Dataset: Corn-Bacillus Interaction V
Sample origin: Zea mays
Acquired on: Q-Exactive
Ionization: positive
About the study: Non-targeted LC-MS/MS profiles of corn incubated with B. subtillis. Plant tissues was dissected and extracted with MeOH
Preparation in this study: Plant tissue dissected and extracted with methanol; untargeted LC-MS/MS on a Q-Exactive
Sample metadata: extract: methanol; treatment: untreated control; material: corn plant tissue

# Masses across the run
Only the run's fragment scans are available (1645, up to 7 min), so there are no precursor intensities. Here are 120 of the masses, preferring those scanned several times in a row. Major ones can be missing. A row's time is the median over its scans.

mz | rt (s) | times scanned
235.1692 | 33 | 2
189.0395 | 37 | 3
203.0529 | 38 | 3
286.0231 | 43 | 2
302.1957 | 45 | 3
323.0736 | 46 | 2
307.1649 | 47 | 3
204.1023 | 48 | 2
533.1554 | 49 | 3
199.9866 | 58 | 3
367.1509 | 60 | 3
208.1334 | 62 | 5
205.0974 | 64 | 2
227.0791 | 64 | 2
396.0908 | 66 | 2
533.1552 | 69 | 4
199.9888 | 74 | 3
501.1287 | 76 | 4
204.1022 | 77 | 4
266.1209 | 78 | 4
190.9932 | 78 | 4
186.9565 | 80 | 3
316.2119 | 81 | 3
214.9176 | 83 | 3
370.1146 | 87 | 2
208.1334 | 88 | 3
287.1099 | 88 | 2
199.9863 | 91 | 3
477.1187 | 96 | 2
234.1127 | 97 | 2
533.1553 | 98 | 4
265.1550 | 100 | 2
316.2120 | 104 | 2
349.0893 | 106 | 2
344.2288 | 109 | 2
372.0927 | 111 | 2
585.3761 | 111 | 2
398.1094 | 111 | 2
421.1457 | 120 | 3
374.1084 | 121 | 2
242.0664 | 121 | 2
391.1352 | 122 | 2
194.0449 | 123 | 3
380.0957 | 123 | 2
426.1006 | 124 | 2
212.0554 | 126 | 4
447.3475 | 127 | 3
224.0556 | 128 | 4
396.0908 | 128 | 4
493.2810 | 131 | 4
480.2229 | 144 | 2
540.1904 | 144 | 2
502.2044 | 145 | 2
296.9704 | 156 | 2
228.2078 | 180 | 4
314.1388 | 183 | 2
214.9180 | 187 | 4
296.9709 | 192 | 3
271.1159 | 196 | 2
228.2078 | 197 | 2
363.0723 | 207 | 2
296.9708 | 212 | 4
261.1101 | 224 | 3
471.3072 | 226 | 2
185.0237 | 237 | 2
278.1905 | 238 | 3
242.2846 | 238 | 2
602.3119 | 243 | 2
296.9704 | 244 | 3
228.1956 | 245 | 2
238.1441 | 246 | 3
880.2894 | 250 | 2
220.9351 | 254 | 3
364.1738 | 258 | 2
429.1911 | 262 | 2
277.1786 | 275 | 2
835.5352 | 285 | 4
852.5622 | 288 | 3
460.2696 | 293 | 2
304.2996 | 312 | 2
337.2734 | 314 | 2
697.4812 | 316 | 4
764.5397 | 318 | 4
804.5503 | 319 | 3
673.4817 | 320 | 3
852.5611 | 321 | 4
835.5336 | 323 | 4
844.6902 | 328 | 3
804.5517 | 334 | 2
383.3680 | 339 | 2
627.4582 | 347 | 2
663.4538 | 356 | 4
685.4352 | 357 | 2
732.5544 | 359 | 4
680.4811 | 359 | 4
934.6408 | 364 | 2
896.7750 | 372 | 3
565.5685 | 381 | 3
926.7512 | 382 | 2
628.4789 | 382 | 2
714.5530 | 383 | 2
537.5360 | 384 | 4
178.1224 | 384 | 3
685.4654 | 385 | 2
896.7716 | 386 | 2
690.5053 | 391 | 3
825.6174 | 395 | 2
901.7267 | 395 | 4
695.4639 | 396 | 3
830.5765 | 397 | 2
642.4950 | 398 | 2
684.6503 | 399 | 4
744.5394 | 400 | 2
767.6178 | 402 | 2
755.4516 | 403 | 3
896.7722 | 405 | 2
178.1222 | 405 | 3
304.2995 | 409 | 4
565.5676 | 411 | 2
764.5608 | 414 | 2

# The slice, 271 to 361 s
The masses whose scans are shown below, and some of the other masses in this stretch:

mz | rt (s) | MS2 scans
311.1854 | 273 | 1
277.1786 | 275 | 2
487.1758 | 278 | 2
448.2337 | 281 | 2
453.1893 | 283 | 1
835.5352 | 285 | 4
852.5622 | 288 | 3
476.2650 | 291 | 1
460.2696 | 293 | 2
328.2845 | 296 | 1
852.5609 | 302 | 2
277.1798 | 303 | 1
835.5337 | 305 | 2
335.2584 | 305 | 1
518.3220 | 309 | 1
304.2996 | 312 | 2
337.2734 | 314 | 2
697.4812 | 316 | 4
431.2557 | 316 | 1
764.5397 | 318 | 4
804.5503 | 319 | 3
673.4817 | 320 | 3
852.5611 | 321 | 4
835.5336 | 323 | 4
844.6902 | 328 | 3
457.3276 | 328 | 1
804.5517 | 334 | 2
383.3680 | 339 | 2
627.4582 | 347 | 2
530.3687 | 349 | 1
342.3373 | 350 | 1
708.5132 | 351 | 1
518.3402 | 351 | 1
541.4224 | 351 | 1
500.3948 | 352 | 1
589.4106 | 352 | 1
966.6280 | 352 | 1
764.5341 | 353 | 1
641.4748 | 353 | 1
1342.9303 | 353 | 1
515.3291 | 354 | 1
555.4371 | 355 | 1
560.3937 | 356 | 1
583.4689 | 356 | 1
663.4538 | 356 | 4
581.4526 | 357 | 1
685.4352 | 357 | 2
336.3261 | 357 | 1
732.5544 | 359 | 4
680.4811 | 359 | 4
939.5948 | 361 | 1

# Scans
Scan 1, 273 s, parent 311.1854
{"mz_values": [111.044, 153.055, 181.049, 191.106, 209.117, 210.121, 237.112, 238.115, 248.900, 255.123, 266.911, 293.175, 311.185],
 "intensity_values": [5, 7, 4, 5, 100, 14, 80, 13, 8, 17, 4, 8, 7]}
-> Best ion formula, uncertain: C17H27O5+.
Peak assignments: m/z 111.044 C6H7O2+; m/z 153.055 C8H9O3+; m/z 181.049 C9H9O4+; m/z 191.106 C12H15O2+; m/z 209.117 C12H17O3+; m/z 237.112 C13H17O4+ (loss of C4H10O); m/z 255.123 C13H19O5+ (loss of C4H8); m/z 293.175 C17H25O4+ (loss of H2O); m/z 311.185 C17H27O5+ precursor

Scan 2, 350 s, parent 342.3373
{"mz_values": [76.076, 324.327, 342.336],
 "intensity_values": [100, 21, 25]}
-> Tentatively N-(2-hydroxypropyl)octadecanamide, CCCCCCCCCCCCCCCCCC(=O)NCC(C)O or a related isomer (C21H43NO2, [M+H]+). Class: Fatty Acyls.
Peak assignments: m/z 76.076 C3H10NO+; m/z 324.327 C21H42NO+ (loss of H2O); m/z 342.336 C21H44NO2+ precursor

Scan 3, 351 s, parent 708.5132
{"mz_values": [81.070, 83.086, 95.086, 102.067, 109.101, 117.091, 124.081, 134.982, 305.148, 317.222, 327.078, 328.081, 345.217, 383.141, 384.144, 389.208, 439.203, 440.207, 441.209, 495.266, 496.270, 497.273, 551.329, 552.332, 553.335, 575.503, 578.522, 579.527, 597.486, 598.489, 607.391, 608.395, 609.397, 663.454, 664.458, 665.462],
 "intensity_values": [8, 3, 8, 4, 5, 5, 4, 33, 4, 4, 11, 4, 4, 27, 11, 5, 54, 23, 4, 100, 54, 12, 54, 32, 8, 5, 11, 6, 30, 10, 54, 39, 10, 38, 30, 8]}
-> Precursor loses C2H7N to 663.454. Fragments with one fitting formula: 95.086 C7H11+, 81.070 C6H9+.

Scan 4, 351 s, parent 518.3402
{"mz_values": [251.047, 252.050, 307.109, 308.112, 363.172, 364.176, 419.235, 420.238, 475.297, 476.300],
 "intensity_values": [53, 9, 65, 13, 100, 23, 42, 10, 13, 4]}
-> Best ion formula, uncertain: C30H49NO4P+.
Peak assignments: m/z 251.047 C12H12O4P+; m/z 307.109 C16H20O4P+; m/z 363.172 C20H28O4P+; m/z 419.235 C24H36O4P+ (loss of C6H13N); m/z 475.297 C28H44O4P+ (loss of C2H5N)

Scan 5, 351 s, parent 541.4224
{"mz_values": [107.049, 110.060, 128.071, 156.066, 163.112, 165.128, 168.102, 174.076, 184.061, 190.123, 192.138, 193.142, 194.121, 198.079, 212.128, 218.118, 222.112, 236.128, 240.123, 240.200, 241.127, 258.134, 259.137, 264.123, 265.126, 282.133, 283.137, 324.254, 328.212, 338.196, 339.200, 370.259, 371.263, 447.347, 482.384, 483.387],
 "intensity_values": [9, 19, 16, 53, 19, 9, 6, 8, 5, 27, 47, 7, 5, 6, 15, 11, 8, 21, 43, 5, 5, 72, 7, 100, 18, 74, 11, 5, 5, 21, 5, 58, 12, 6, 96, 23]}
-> Candidate ion formulas, none certain: C30H57N2O6+, score 0.33. Fragments with one fitting formula: 174.076 C7H12NO4+, 168.102 C9H14NO2+, 165.128 C11H17O+, 163.112 C11H15O+, 156.066 C7H10NO3+, 128.071 C6H10NO2+, 110.060 C6H8NO+, 107.049 C7H7O+.

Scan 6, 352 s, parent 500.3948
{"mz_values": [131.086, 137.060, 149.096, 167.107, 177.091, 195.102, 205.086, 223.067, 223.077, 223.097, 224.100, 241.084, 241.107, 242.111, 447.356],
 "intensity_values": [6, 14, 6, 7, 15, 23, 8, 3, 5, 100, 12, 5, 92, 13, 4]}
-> Candidate ion formulas, none certain: C28H54NO6+, score 0.68. If C28H54NO6+: assigned product ions: 241.107 C12H17O5+, 223.097 C12H15O4+, 205.086 C12H13O3+, 195.102 C11H15O3+, 177.091 C11H13O2+, 167.107 C10H15O2+, 149.096 C10H13O+, 137.060 C8H9O2+, 131.086 C10H11+.

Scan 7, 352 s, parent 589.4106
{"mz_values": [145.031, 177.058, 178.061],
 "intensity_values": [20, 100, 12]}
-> Best ion formula, uncertain: C35H57O7+. The call may need more than this one scan. Some main peaks are unassigned, so the spectrum may be mixed.

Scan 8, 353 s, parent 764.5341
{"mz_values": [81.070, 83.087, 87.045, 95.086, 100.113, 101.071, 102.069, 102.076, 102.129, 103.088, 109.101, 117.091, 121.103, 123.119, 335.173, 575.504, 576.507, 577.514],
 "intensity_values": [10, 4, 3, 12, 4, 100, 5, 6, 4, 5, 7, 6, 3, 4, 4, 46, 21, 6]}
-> Fragments with one fitting formula: 117.091 C6H13O2+, 109.101 C8H13+, 101.071 C4H9N2O+, 95.086 C7H11+, 81.070 C6H9+.

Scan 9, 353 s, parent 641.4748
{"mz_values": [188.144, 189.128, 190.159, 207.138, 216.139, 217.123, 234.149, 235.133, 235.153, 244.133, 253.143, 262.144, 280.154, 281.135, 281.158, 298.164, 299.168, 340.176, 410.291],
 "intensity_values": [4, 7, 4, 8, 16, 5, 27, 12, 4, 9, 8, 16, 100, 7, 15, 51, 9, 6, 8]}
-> Best ion formula, uncertain: C35H65N2O8+.
Peak assignments: m/z 189.128 C13H17O+; m/z 190.159 C13H20N+; m/z 207.138 C13H19O2+; m/z 216.139 C14H18NO+; m/z 217.123 C14H17O2+; m/z 234.149 C14H20NO2+; m/z 235.133 C14H19O3+; m/z 244.133 C15H18NO2+; m/z 253.143 C14H21O4+; m/z 262.144 C15H20NO3+; m/z 280.154 C15H22NO4+; m/z 281.135 C10H21N2O7+; m/z 298.164 C15H24NO5+; m/z 340.176 C17H26NO6+; m/z 410.291 C23H40NO5+

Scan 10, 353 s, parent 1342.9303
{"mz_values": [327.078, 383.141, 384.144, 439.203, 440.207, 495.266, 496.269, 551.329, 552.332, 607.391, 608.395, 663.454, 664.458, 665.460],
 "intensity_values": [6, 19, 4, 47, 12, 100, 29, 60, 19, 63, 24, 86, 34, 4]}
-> Best ion formula, uncertain: C84H130NO8P2+. Another ion of the same compound would help confirm this. Some main peaks are unassigned, so the spectrum may be mixed.

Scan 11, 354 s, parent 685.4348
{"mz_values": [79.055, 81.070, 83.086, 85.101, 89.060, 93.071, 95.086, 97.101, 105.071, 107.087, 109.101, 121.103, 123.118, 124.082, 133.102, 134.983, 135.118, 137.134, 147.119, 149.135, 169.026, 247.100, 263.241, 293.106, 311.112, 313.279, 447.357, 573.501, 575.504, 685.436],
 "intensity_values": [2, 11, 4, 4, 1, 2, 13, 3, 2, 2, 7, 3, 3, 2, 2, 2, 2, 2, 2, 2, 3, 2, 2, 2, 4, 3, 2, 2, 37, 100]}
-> Best ion formula, uncertain: C42H63NaO4P+. Another ion of the same compound would help confirm this.

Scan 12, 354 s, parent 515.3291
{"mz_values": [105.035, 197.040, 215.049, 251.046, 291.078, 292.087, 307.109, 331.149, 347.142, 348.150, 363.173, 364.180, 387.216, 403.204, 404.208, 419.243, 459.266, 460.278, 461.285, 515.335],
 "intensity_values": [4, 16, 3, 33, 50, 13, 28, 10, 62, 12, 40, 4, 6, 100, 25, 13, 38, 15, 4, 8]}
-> Likely formula C31H47O4P ([M+H]+, ion C31H48O4P+).
Chance of each structure for C31H47O4P [M+H]+: C=C(C)OP(=O)(Oc1ccc(C(C)(C)C)cc1C(C)(C)C)Oc1ccc(C(C)(C)C)cc1C(C)(C)C (in silico), p=15%; CC=COP(=O)(Oc1ccc(C(C)(C)C)cc1C(C)(C)C)Oc1ccc(C(C)(C)C)cc1C(C)(C)C (in silico), p=3%; something else, p=82%
Peak assignments: m/z 105.035 C7H5O+; m/z 251.046 C12H12O4P+; m/z 291.078 C15H16O4P+; m/z 292.087 C15H17O4P+•; m/z 307.109 C16H20O4P+; m/z 347.142 C19H24O4P+; m/z 348.150 C19H25O4P+•; m/z 363.173 C20H28O4P+; m/z 403.204 C23H32O4P+; m/z 459.266 C27H40O4P+ (loss of C4H8); m/z 515.335 C31H48O4P+ precursor

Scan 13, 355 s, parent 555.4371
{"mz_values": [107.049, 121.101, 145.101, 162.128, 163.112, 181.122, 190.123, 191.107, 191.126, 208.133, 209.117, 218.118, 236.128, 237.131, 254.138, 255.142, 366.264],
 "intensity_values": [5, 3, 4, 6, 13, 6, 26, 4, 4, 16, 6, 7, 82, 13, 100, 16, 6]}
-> Best ion formula, uncertain: C31H59N2O6+.
Peak assignments: m/z 107.049 C7H7O+; m/z 162.128 C11H16N+; m/z 163.112 C11H15O+; m/z 181.122 C11H17O2+; m/z 190.123 C12H16NO+; m/z 191.107 C12H15O2+; m/z 208.133 C12H18NO2+; m/z 209.117 C12H17O3+; m/z 218.118 C13H16NO2+; m/z 236.128 C13H18NO3+; m/z 254.138 C13H20NO4+; m/z 366.264 C21H36NO4+

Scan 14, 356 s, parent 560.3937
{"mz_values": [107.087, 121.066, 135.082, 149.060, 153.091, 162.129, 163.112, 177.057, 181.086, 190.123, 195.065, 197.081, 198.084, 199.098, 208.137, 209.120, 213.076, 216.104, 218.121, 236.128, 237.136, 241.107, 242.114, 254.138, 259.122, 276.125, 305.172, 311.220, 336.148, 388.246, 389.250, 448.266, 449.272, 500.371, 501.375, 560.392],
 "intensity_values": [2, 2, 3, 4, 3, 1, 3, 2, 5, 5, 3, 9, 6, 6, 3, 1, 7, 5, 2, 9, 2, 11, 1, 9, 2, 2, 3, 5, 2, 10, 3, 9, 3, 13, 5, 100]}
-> Likely formula C31H55NO6 ([M+Na]+, ion C31H55NNaO6+). A better scan would help confirm this.
Peak assignments: m/z 149.060 C9H9O2+; m/z 153.091 C9H13O2+; m/z 163.112 C11H15O+; m/z 177.057 C13H7N+•; m/z 181.086 C10H13O3+; m/z 190.123 C12H16NO+; m/z 195.065 C10H11O4+; m/z 197.081 C10H13O4+; m/z 199.098 C11H14NNaO+•; m/z 209.120 C15H15N+•; m/z 213.076 C10H13O5+; m/z 236.128 C13H18NO3+; m/z 237.136 C13H19NO3+•; m/z 241.107 C12H17O5+; m/z 242.114 C13H17NNaO2+; m/z 254.138 C13H20NO4+; m/z 305.172 C16H26NaO4+; m/z 311.220 C16H32NaO4+; m/z 388.246 C21H35NNaO4+; m/z 448.266 C23H39NNaO6+; m/z 500.371 C29H51NNaO4+ (loss of C2H4O2); m/z 560.392 C31H55NNaO6+ precursor

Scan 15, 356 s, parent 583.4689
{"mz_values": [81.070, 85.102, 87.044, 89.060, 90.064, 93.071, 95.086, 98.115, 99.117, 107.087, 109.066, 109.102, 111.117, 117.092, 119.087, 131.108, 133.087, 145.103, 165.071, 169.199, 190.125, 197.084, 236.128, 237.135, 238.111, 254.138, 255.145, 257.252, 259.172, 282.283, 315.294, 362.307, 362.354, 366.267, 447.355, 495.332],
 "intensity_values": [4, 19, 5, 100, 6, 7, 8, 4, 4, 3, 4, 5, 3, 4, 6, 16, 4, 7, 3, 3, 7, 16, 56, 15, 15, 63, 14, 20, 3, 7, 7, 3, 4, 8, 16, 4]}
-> Fragments with one fitting formula: 95.086 C7H11+, 89.060 C4H9O2+, 87.044 C4H7O2+. Often a marker: 89.060 (polyethylene glycol unit); isomers are possible.

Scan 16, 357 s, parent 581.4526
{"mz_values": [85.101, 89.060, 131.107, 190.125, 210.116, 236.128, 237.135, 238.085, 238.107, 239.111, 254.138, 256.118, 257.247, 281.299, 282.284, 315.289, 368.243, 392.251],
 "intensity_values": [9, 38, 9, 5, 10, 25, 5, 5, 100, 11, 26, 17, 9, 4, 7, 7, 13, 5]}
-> Candidate ion formulas, none certain: C33H61N2O6+, score 0.70. If right, neutral C33H57NO6, [M+NH4]+. If C33H61N2O6+: peaks explained: 368.243 C20H34NO5+, 315.289 C19H39O3+, 257.247 C16H33O2+, 256.118 C12H18NO5+, 254.138 C13H20NO4+, 238.107 C12H16NO4+, 236.128 C13H18NO3+, 131.107 C7H15O2+, 85.101 C6H13+.

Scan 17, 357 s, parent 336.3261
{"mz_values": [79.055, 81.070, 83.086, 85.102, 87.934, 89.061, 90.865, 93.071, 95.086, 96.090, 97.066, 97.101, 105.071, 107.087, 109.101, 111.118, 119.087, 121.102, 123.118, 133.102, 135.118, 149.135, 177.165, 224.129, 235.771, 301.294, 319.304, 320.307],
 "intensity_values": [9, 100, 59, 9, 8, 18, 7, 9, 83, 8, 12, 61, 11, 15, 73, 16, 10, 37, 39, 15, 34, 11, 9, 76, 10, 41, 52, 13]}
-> Best ion formula, uncertain: C22H42NO+. A better scan would help confirm this.
Peak assignments: m/z 79.055 C6H7+; m/z 81.070 C6H9+; m/z 83.086 C6H11+; m/z 85.102 C6H13+; m/z 95.086 C7H11+; m/z 97.066 C6H9O+; m/z 97.101 C7H13+; m/z 105.071 C8H9+; m/z 107.087 C8H11+; m/z 109.101 C8H13+; m/z 111.118 C8H15+; m/z 177.165 C13H21+

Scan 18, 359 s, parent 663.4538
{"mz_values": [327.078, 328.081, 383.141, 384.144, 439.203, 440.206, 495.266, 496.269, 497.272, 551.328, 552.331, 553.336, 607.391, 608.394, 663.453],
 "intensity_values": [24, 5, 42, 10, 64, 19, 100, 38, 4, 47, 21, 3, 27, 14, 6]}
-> [M+H]+, C42H63O4P, CC(C)(C)c1ccc(OP(=O)(Oc2ccc(C(C)(C)C)cc2C(C)(C)C)Oc2ccc(C(C)(C)C)cc2C(C)(C)C)c(C(C)(C)C)c1, Tris(2,4-di-tert-butylphenyl)phosphate [level 2].
Peak assignments: m/z 327.078 C18H16O4P+; m/z 383.141 C22H24O4P+; m/z 439.203 C26H32O4P+; m/z 495.266 C30H40O4P+; m/z 551.328 C34H48O4P+; m/z 607.391 C38H56O4P+ (loss of C4H8); m/z 663.453 C42H64O4P+ precursor

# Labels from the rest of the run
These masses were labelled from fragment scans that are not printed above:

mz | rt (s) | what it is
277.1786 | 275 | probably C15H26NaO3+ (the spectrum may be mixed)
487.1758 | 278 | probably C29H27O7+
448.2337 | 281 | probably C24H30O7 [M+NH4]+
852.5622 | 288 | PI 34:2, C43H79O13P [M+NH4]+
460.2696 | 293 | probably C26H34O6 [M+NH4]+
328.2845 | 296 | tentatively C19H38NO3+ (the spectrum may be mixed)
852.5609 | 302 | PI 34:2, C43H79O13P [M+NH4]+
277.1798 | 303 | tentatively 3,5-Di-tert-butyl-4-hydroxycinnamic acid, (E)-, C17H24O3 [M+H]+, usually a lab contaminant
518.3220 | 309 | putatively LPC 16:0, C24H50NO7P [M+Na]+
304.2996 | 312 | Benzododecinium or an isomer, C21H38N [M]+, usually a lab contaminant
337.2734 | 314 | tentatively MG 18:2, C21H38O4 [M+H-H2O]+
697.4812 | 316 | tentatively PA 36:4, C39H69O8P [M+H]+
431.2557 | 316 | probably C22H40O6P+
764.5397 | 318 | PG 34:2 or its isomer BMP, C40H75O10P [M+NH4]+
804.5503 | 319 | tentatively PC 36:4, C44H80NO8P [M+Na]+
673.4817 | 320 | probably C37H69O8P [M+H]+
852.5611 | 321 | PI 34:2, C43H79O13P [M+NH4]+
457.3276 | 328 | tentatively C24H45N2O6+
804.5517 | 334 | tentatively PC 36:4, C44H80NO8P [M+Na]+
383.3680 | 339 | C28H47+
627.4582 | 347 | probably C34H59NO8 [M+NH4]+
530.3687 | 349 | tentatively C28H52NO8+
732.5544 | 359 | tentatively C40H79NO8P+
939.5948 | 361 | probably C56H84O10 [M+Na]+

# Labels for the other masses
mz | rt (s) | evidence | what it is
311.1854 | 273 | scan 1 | tentatively C17H27O5+
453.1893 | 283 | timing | probably [M+Na]+ of the molecule that gives 448.2337 (C24H30O7)
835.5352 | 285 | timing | probably [M+H]+ of the molecule that gives 852.5622 (PI 34:2)
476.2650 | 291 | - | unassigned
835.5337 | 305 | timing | probably [M+H]+ of the molecule that gives 852.5609 (PI 34:2)
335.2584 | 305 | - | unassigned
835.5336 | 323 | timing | probably [M+H]+ of the molecule that gives 852.5611 (PI 34:2)
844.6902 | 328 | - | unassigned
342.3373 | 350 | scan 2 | tentatively N-(2-hydroxypropyl)octadecanamide or an isomer, C21H43NO2 [M+H]+
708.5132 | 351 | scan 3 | unassigned
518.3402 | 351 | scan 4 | tentatively C30H49NO4P+
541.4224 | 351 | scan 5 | unassigned
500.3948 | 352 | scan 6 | unassigned
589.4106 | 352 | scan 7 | tentatively C35H57O7+ (the spectrum may be mixed)
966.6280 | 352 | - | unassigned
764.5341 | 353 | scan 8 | unassigned
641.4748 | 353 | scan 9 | tentatively C35H65N2O8+
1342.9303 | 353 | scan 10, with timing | probably [2M+NH4]+ of the molecule that gives 663.4538 (putatively Tris(2,4-di-tert-butylphenyl)phosphate), usually a lab contaminant
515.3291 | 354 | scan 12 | probably C31H47O4P [M+H]+
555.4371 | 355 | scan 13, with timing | probably [M+NH4]+ of the molecule that gives 560.3937 (C31H55NO6)
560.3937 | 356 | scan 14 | probably C31H55NO6 [M+Na]+
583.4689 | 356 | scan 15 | unassigned
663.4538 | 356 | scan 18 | putatively Tris(2,4-di-tert-butylphenyl)phosphate, C42H63O4P [M+H]+, usually a lab contaminant
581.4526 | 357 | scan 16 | unassigned
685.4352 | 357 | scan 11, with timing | probably [M+Na]+ of the molecule that gives 663.4538 (putatively Tris(2,4-di-tert-butylphenyl)phosphate), usually a lab contaminant
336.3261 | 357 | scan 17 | tentatively C22H42NO+
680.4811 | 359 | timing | probably [M+NH4]+ of the molecule that gives 663.4538 (putatively Tris(2,4-di-tert-butylphenyl)phosphate), usually a lab contaminant

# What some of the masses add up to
- At 281 s, 2 masses probably come from one molecule, C24H30O7: 448.2337 [M+NH4]+ and 453.1893 [M+Na]+.
- At 288 s, 2 masses probably come from one molecule, PI 34:2 (C43H79O13P): 852.5622 [M+NH4]+ and 835.5352 [M+H]+.
- At 302 s, 2 masses probably come from one molecule, PI 34:2 (C43H79O13P): 852.5609 [M+NH4]+ and 835.5337 [M+H]+.
- At 321 s, 2 masses probably come from one molecule, PI 34:2 (C43H79O13P): 852.5611 [M+NH4]+ and 835.5336 [M+H]+.
- At 356 s, 2 masses probably come from one molecule, C31H55NO6: 560.3937 [M+Na]+ and 555.4371 [M+NH4]+.
- At 356 s, 4 masses probably come from one molecule, putatively Tris(2,4-di-tert-butylphenyl)phosphate (C42H63O4P), usually a lab contaminant: 663.4538 [M+H]+, 685.4352 [M+Na]+, 680.4811 [M+NH4]+ and 1342.9303 [2M+NH4]+.